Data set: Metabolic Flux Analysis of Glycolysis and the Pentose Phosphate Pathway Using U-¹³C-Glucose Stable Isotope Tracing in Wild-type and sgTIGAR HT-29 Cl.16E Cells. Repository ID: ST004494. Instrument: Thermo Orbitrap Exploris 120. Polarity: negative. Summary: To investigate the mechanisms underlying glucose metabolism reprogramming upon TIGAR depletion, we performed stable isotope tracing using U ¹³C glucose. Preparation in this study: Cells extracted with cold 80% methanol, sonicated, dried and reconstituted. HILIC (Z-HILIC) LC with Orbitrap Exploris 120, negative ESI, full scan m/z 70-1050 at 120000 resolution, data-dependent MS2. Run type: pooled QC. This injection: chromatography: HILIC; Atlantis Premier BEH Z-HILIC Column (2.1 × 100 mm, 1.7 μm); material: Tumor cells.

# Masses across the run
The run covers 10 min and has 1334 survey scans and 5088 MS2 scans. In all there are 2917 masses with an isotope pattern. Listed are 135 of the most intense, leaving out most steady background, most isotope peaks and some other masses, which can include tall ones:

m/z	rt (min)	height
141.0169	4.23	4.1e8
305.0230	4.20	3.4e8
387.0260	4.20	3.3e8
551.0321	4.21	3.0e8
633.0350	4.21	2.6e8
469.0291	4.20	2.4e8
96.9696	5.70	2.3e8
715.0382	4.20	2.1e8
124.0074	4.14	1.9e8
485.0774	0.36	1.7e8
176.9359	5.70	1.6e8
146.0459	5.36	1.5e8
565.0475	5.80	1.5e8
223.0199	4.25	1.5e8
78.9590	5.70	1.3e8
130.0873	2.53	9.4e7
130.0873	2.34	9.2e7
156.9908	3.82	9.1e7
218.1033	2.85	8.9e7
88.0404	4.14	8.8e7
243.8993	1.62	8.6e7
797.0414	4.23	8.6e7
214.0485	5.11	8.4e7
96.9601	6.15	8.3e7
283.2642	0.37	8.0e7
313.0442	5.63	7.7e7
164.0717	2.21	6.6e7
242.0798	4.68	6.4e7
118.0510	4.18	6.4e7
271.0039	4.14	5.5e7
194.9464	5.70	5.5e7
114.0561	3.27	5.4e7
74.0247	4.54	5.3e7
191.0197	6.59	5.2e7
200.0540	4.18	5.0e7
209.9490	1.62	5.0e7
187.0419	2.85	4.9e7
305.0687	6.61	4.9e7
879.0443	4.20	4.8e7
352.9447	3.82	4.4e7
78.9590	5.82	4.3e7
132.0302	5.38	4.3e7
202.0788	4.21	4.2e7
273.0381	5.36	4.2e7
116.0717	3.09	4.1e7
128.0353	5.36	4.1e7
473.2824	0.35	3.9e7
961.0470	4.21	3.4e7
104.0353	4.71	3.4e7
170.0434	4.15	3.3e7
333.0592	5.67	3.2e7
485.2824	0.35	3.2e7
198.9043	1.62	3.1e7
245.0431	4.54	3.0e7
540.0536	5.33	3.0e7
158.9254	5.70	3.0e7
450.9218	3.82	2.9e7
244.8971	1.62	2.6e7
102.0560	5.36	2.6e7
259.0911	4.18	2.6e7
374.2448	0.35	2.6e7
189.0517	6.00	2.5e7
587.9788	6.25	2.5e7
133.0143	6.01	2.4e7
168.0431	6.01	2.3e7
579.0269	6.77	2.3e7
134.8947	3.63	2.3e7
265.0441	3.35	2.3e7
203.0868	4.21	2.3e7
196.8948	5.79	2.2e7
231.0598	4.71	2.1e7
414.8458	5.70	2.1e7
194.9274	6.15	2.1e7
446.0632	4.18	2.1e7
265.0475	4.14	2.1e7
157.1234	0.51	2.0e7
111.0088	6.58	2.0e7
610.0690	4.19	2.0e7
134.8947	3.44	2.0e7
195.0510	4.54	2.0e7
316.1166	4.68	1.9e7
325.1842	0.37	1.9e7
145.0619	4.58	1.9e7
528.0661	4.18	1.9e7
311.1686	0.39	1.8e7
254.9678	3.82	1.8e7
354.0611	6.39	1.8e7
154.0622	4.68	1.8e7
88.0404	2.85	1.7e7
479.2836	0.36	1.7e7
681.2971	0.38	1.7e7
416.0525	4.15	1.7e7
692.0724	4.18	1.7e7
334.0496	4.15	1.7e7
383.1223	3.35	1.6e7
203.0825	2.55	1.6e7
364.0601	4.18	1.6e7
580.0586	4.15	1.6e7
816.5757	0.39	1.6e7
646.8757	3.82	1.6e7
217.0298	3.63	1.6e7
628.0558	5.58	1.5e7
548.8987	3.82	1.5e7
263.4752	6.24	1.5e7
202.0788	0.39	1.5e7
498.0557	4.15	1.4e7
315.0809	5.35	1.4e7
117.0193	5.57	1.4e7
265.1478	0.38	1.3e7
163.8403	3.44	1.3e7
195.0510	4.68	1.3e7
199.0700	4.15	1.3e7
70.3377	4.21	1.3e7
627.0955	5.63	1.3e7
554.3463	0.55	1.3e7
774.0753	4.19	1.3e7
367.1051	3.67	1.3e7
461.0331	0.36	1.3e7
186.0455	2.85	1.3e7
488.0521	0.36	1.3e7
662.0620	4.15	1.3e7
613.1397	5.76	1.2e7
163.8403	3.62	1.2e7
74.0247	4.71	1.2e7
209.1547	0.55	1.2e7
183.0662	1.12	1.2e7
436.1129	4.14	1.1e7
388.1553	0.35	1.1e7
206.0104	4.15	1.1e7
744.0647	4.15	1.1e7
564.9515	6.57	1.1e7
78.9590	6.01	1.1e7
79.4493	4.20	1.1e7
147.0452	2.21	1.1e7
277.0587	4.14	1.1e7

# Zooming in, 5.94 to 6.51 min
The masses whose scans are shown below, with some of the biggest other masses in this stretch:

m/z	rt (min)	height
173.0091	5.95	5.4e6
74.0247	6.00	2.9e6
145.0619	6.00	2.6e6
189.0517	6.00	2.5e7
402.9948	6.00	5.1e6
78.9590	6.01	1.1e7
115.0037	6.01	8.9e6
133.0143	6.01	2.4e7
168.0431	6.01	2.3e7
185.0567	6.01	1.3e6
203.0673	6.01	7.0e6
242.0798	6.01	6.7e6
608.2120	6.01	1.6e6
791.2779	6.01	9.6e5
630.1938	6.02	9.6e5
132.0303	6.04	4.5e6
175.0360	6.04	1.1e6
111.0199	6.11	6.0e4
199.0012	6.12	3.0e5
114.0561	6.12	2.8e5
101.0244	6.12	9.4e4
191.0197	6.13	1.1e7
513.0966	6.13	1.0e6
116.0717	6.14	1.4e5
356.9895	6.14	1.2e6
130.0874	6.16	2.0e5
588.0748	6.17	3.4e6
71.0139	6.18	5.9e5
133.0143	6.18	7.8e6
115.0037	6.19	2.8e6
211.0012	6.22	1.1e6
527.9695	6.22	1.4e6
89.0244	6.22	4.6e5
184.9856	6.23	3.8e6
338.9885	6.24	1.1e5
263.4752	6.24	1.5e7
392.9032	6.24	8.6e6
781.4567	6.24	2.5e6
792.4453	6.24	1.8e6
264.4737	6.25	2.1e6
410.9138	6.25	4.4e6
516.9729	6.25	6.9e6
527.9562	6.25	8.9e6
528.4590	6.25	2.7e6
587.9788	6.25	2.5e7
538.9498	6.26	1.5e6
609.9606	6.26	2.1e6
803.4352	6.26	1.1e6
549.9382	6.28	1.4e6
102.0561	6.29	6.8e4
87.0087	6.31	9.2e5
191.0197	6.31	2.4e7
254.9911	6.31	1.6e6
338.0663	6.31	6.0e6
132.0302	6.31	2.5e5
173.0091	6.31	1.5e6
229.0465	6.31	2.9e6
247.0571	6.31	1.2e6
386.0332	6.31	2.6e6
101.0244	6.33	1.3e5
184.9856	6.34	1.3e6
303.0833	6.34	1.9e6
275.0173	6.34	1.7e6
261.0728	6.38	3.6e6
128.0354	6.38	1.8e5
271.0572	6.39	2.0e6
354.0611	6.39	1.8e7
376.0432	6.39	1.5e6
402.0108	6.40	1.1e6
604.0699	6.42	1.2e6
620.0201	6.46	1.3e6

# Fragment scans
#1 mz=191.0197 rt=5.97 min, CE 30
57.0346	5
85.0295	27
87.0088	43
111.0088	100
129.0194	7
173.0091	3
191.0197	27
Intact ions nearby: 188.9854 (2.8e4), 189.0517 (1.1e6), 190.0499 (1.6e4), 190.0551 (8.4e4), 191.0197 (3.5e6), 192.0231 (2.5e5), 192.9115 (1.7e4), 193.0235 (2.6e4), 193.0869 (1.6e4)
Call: Putatively Citric acid (C6H8O7, [M-H]-): O=C(O)CC(O)(CC(=O)O)C(=O)O.
Annotated peaks:
  191.0197 C6H7O7- (precursor)
  173.0091 C6H5O6-
  129.0194 C5H5O4-
  111.0088 C5H3O3-
  87.0088 C3H3O3-
  85.0295 C4H5O2-
  57.0346 C3H5O-

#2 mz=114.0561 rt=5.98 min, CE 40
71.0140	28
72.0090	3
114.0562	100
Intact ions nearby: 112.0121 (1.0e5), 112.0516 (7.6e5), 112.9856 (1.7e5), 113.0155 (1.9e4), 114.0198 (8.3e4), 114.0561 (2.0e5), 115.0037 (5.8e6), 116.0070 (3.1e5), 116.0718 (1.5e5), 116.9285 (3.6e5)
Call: Composition C5H8NO2-; not identified further. (p = 0.94).
Annotated peaks:
  114.0562 C5H8NO2- (precursor)
  72.0090 C2H2NO2-
  71.0140 C3H3O2-

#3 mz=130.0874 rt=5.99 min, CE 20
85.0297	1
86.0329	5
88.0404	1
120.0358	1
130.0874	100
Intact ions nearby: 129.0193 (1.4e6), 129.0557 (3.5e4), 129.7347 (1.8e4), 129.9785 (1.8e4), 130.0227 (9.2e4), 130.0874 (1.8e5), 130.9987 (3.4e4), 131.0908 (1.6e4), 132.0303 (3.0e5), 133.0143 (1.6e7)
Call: Ion C6H12NO2-, likely [M-H]- of C6H13NO2; structure open.

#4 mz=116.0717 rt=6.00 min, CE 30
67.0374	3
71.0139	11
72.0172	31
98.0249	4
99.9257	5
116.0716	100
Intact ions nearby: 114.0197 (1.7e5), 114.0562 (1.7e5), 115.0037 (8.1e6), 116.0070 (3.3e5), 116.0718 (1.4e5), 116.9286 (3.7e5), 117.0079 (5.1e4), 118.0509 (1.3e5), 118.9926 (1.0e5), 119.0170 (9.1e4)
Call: Ion C5H10NO2-, likely [M-H]- of C5H11NO2; structure open. The spectrum may be mixed.

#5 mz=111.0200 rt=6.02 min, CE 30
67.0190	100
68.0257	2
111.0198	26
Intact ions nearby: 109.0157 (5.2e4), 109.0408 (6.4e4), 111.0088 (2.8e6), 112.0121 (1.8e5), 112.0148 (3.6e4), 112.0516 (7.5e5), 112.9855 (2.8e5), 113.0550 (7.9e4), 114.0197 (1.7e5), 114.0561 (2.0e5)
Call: Composition C4H3N2O2-; not identified further. This scan alone may not settle the call. The spectrum may be mixed.

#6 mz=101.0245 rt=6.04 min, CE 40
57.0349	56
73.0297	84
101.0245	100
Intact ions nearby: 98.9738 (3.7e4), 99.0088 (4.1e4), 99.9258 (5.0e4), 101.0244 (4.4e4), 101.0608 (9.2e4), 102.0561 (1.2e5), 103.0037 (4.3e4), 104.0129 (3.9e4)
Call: Composition C4H5O3-; not identified further. (p = 1.00).
Annotated peaks:
  101.0245 C4H5O3- (precursor)
  73.0297 C3H5O2-
  57.0349 C3H5O-

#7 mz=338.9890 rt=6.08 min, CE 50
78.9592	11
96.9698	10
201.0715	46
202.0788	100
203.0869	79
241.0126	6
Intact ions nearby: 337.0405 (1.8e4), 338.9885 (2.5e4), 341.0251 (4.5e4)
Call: Tentative composition C6H13O12P2-. Some main peaks are unassigned, so the spectrum may be mixed.

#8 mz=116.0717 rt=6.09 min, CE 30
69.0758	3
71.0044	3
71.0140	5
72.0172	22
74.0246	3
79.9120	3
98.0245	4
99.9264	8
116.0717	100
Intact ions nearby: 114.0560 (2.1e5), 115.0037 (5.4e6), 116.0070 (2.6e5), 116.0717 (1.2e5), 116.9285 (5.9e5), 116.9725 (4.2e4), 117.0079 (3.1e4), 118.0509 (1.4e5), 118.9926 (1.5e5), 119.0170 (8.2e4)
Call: Ion C5H10NO2-, likely [M-H]- of C5H11NO2; structure open. The spectrum may be mixed.

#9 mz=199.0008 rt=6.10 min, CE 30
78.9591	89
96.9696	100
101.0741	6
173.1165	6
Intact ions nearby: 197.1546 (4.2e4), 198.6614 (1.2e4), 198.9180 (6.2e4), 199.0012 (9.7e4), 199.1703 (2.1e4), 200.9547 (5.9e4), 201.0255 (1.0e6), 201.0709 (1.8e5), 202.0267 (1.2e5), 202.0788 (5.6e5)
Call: Tentative composition C4H8O7P-. (p = 0.54).
Annotated peaks:
  96.9696 H2O4P-
  78.9591 O3P-

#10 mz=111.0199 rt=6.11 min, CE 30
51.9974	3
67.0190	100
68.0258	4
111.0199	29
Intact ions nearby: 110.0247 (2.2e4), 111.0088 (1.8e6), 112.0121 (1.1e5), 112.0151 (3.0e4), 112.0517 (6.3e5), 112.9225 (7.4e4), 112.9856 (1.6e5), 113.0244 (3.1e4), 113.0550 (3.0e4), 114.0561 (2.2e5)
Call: Ion C4H3N2O2-, likely [M-H]- of C4H4N2O2; structure open. The spectrum may be mixed.

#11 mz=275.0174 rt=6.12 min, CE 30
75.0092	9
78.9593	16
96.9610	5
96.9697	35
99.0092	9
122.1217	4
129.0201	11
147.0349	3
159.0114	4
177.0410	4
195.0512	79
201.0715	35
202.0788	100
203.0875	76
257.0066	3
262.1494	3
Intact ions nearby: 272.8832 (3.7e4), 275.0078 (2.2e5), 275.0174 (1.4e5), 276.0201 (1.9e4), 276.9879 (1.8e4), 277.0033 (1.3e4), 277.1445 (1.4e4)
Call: Composition C6H12O10P-; not identified further. Some main peaks are unassigned, so the spectrum may be mixed. The spectrum may be mixed.

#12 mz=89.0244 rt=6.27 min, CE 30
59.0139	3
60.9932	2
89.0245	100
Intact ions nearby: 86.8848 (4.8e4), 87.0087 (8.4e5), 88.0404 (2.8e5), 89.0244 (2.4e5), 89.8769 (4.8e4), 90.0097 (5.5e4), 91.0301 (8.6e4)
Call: Ion C3H5O3-, likely [M-H]- of C3H6O3; structure open. (p = 0.97).
Possible structures for C3H6O3 [M-H]- (probability):
  3-hydroxypropionic acid, O=C(O)CCO 0.15
  Methoxyacetic acid, COCC(=O)O 0.07
  Lactic acid, CC(O)C(=O)O 0.07
  monoethyl carbonate, CCOC(=O)O 0.05
  Dihydroxyacetone, O=C(CO)CO 0.05
  not listed 0.61
Annotated peaks:
  89.0245 C3H5O3- (precursor)
  60.9932 CHO3-
  59.0139 C2H3O2-

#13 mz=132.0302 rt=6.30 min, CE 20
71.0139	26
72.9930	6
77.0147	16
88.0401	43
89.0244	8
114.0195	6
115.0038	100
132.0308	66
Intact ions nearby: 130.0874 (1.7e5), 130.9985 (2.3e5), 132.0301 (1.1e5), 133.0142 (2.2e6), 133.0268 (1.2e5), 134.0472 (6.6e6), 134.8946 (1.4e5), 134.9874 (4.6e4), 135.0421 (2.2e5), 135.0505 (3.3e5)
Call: C4H7NO4, seen as [M-H]-; assigned to Aspartic acid, NC(CC(=O)O)C(=O)O. (p = 0.95).
Possible structures for C4H7NO4 [M-H]- (probability):
  Aspartic acid, NC(CC(=O)O)C(=O)O 0.95
  not listed 0.05
Annotated peaks:
  132.0308 C4H6NO4- (precursor)
  115.0038 C4H3O4-
  114.0195 C4H4NO3-
  89.0244 C3H5O3-
  88.0401 C3H6NO2-
  72.9930 C2HO3-
  71.0139 C3H3O2-

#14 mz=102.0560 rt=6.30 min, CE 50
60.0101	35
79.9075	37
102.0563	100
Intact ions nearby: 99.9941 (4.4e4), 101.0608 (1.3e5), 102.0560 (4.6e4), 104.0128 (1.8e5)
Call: Tentative composition C4H8NO2-. This scan alone may not settle the call.

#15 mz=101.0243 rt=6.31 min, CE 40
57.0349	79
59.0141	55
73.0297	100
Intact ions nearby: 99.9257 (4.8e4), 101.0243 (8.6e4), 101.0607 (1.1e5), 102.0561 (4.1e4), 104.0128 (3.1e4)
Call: Composition C4H5O3-; not identified further. (p = 1.00).
Annotated peaks:
  73.0297 C3H5O2-
  59.0141 C2H3O2-
  57.0349 C3H5O-

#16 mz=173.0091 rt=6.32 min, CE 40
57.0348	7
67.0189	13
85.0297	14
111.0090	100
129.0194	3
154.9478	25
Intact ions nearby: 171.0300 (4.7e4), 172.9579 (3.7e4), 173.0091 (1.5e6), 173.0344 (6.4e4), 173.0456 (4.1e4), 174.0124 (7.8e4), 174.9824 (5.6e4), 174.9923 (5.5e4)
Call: Composition C6H5O6-; not identified further. (p = 1.00).
Annotated peaks:
  111.0090 C5H3O3-
  85.0297 C4H5O2-
  67.0189 C4H3O-
  57.0348 C3H5O-

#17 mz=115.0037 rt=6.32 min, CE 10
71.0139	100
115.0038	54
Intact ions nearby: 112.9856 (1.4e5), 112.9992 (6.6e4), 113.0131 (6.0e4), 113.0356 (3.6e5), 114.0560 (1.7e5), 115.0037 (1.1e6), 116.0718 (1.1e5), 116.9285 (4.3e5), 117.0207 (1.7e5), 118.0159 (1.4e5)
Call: Composition C4H3O4-; not identified further. (p = 1.00).
Annotated peaks:
  115.0038 C4H3O4- (precursor)
  71.0139 C3H3O2-

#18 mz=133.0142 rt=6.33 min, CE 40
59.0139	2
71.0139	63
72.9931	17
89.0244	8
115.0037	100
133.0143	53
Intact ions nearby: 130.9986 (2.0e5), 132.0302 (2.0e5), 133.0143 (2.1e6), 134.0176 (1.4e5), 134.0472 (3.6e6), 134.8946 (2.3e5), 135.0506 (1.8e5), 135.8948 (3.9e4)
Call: [M-H]-, C4H6O5, OC(CC(=O)O)C(=O)O, Malic acid [level 2].
Annotated peaks:
  133.0143 C4H5O5- (precursor)
  115.0037 C4H3O4-
  89.0244 C3H5O3-
  72.9931 C2HO3-
  71.0139 C3H3O2-

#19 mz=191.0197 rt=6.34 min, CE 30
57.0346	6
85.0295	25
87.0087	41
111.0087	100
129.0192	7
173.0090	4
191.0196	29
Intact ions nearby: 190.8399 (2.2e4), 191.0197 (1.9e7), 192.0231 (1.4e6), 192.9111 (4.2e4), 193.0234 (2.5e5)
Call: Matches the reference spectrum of Citric acid. Formula C6H8O7, ion [M-H]-, structure O=C(O)CC(O)(CC(=O)O)C(=O)O.
Annotated peaks:
  191.0196 C6H7O7- (precursor)
  173.0090 C6H5O6-
  129.0192 C5H5O4-
  111.0087 C5H3O3-
  87.0087 C3H3O3-
  85.0295 C4H5O2-
  57.0346 C3H5O-

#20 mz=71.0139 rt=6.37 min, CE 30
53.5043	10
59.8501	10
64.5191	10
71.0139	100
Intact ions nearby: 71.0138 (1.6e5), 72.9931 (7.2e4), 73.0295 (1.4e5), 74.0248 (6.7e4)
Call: Tentative composition C3H3O2-. This scan alone may not settle the call.

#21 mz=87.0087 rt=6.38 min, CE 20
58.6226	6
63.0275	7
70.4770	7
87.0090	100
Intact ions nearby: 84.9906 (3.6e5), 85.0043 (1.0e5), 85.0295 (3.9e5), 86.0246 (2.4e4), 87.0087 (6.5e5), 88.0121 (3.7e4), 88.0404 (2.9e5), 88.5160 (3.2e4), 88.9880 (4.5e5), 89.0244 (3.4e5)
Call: Composition C3H3O3-; not identified further. Another ion of the same compound would help confirm this.

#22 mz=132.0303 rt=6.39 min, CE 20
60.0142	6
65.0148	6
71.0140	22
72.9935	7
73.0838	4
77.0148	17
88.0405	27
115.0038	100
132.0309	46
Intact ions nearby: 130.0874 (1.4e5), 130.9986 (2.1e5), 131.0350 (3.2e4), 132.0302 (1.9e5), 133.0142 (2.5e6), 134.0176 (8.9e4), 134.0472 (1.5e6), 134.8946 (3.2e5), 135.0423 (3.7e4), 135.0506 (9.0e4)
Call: C4H7NO4, seen as [M-H]-; assigned to Aspartic acid, NC(CC(=O)O)C(=O)O. (p = 0.93). Likely class: Carboxylic acids and derivatives.
Possible structures for C4H7NO4 [M-H]- (probability):
  Aspartic acid, NC(CC(=O)O)C(=O)O 0.93
  not listed 0.07
Annotated peaks:
  132.0309 C4H6NO4- (precursor)
  115.0038 C4H3O4-
  88.0405 C3H6NO2-
  72.9935 C2HO3-
  71.0140 C3H3O2-

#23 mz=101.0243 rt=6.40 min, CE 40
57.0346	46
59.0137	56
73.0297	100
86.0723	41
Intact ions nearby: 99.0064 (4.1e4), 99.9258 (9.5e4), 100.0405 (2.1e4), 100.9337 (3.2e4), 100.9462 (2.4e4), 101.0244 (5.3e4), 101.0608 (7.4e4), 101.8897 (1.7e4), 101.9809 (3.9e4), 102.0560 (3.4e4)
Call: Composition C4H5O3-; not identified further. (p = 1.00).
Annotated peaks:
  73.0297 C3H5O2-
  59.0137 C2H3O2-
  57.0346 C3H5O-

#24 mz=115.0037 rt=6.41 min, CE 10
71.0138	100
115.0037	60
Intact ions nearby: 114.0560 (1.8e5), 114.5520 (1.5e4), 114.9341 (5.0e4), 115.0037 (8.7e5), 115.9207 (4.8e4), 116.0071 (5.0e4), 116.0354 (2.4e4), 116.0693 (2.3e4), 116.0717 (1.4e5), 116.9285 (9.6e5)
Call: Elutes with scan 18, and the two masses fit one molecule, C4H6O5, as [M-H]- there and [M-H-H2O]- here. So this ion is probably C4H3O4-.
Annotated peaks:
  115.0037 C4H3O4- (precursor)
  71.0138 C3H3O2-

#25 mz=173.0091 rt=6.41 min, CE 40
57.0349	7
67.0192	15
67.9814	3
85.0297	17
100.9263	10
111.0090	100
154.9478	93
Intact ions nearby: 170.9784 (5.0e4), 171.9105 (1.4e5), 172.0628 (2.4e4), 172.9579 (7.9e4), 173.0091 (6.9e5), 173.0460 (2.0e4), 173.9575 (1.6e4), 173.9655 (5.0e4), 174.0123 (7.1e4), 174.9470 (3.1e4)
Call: Ion C6H5O6-, likely [M-H]- of C6H6O6; structure open. (p = 0.95).
Annotated peaks:
  111.0090 C5H3O3-
  85.0297 C4H5O2-
  67.0192 C4H3O-
  57.0349 C3H5O-

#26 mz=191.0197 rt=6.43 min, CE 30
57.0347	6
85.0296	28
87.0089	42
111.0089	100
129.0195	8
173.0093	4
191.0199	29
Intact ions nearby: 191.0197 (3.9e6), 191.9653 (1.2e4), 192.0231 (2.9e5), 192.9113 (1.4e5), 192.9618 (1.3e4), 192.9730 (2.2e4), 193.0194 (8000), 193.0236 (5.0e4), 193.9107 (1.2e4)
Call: [M-H]- of Citric acid (C6H8O7); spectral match. O=C(O)CC(O)(CC(=O)O)C(=O)O.
Annotated peaks:
  191.0199 C6H7O7- (precursor)
  173.0093 C6H5O6-
  129.0195 C5H5O4-
  111.0089 C5H3O3-
  87.0089 C3H3O3-
  85.0296 C4H5O2-
  57.0347 C3H5O-

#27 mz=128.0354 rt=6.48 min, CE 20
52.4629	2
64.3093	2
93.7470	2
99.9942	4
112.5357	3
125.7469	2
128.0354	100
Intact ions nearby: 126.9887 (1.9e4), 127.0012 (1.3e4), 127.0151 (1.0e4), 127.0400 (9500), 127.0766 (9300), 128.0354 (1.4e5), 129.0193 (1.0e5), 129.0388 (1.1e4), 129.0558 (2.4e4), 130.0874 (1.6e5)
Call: Composition C5H6NO3-; not identified further. This scan alone may not settle the call.

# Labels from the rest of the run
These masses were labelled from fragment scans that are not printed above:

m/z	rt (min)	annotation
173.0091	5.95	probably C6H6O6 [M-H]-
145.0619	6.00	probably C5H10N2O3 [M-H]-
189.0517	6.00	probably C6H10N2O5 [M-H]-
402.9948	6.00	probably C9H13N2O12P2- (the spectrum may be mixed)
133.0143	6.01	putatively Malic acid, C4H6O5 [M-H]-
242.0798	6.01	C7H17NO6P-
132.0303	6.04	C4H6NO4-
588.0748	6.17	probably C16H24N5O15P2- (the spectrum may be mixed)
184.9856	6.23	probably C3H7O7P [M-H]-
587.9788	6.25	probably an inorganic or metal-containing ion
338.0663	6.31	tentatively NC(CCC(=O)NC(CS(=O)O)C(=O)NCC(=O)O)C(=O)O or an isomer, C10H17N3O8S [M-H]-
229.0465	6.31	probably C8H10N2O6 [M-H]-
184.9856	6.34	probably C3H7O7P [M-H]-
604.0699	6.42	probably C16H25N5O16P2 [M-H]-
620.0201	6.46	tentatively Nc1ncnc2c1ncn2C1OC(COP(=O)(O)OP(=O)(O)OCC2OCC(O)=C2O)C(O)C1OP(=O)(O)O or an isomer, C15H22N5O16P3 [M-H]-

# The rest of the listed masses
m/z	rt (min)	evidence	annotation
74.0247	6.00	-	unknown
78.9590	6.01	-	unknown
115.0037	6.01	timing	probably [M-H-H2O]- of the molecule that gives 133.0143 (putatively Malic acid)
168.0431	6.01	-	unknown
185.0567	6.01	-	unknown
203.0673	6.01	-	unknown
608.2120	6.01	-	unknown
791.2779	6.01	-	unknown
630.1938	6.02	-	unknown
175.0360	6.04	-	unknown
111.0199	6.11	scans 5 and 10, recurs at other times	probably C4H4N2O2 [M-H]- (the spectrum may be mixed) (perhaps background, or a peak's tail)
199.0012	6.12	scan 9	tentatively C4H8O7P-
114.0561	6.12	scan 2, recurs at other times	C5H8NO2- (perhaps background, or a peak's tail)
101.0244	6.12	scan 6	C4H5O3-
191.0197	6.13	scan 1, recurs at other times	putatively Citric acid, C6H8O7 [M-H]- (perhaps background, or a peak's tail)
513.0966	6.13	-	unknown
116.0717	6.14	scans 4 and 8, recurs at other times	probably C5H11NO2 [M-H]- (the spectrum may be mixed) (perhaps background, or a peak's tail)
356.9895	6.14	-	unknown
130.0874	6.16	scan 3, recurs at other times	probably C6H13NO2 [M-H]- (perhaps background, or a peak's tail)
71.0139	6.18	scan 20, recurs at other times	tentatively C3H3O2- (perhaps background, or a peak's tail)
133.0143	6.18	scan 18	putatively Malic acid, C4H6O5 [M-H]-
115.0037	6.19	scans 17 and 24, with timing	probably [M-H-H2O]- of the molecule that gives 133.0143 (putatively Malic acid)
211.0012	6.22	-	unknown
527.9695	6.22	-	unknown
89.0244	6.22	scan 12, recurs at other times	probably C3H6O3 [M-H]- (perhaps background, or a peak's tail)
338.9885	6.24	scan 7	tentatively C6H13O12P2- (the spectrum may be mixed)
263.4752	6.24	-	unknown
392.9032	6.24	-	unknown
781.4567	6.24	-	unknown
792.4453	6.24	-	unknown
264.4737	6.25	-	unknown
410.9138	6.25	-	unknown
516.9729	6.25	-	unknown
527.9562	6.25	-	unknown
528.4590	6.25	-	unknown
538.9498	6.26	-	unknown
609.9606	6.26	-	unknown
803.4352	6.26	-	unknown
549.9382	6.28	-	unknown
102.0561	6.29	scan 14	tentatively C4H8NO2-
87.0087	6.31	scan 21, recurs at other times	probably C3H3O3- (perhaps background, or a peak's tail)
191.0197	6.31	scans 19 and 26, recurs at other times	putatively Citric acid, C6H8O7 [M-H]- (perhaps background, or a peak's tail)
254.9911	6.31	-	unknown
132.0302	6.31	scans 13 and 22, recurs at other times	Aspartic acid, C4H7NO4 [M-H]- (perhaps background, or a peak's tail)
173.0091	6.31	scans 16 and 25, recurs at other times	probably C6H6O6 [M-H]- (perhaps background, or a peak's tail)
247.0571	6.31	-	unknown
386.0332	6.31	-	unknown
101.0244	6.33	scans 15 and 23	C4H5O3-
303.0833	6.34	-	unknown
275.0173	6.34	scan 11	probably C6H12O10P- (the spectrum may be mixed)
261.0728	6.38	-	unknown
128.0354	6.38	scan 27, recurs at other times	probably C5H6NO3- (perhaps background, or a peak's tail)
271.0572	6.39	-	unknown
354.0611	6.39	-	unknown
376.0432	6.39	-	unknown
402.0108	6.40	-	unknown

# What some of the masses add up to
- At 6.01 min, 2 masses probably come from one molecule, putatively Malic acid (C4H6O5): 133.0143 [M-H]- and 115.0037 [M-H-H2O]-.
- At 6.18 min, 2 masses probably come from one molecule, putatively Malic acid (C4H6O5): 133.0143 [M-H]- and 115.0037 [M-H-H2O]-.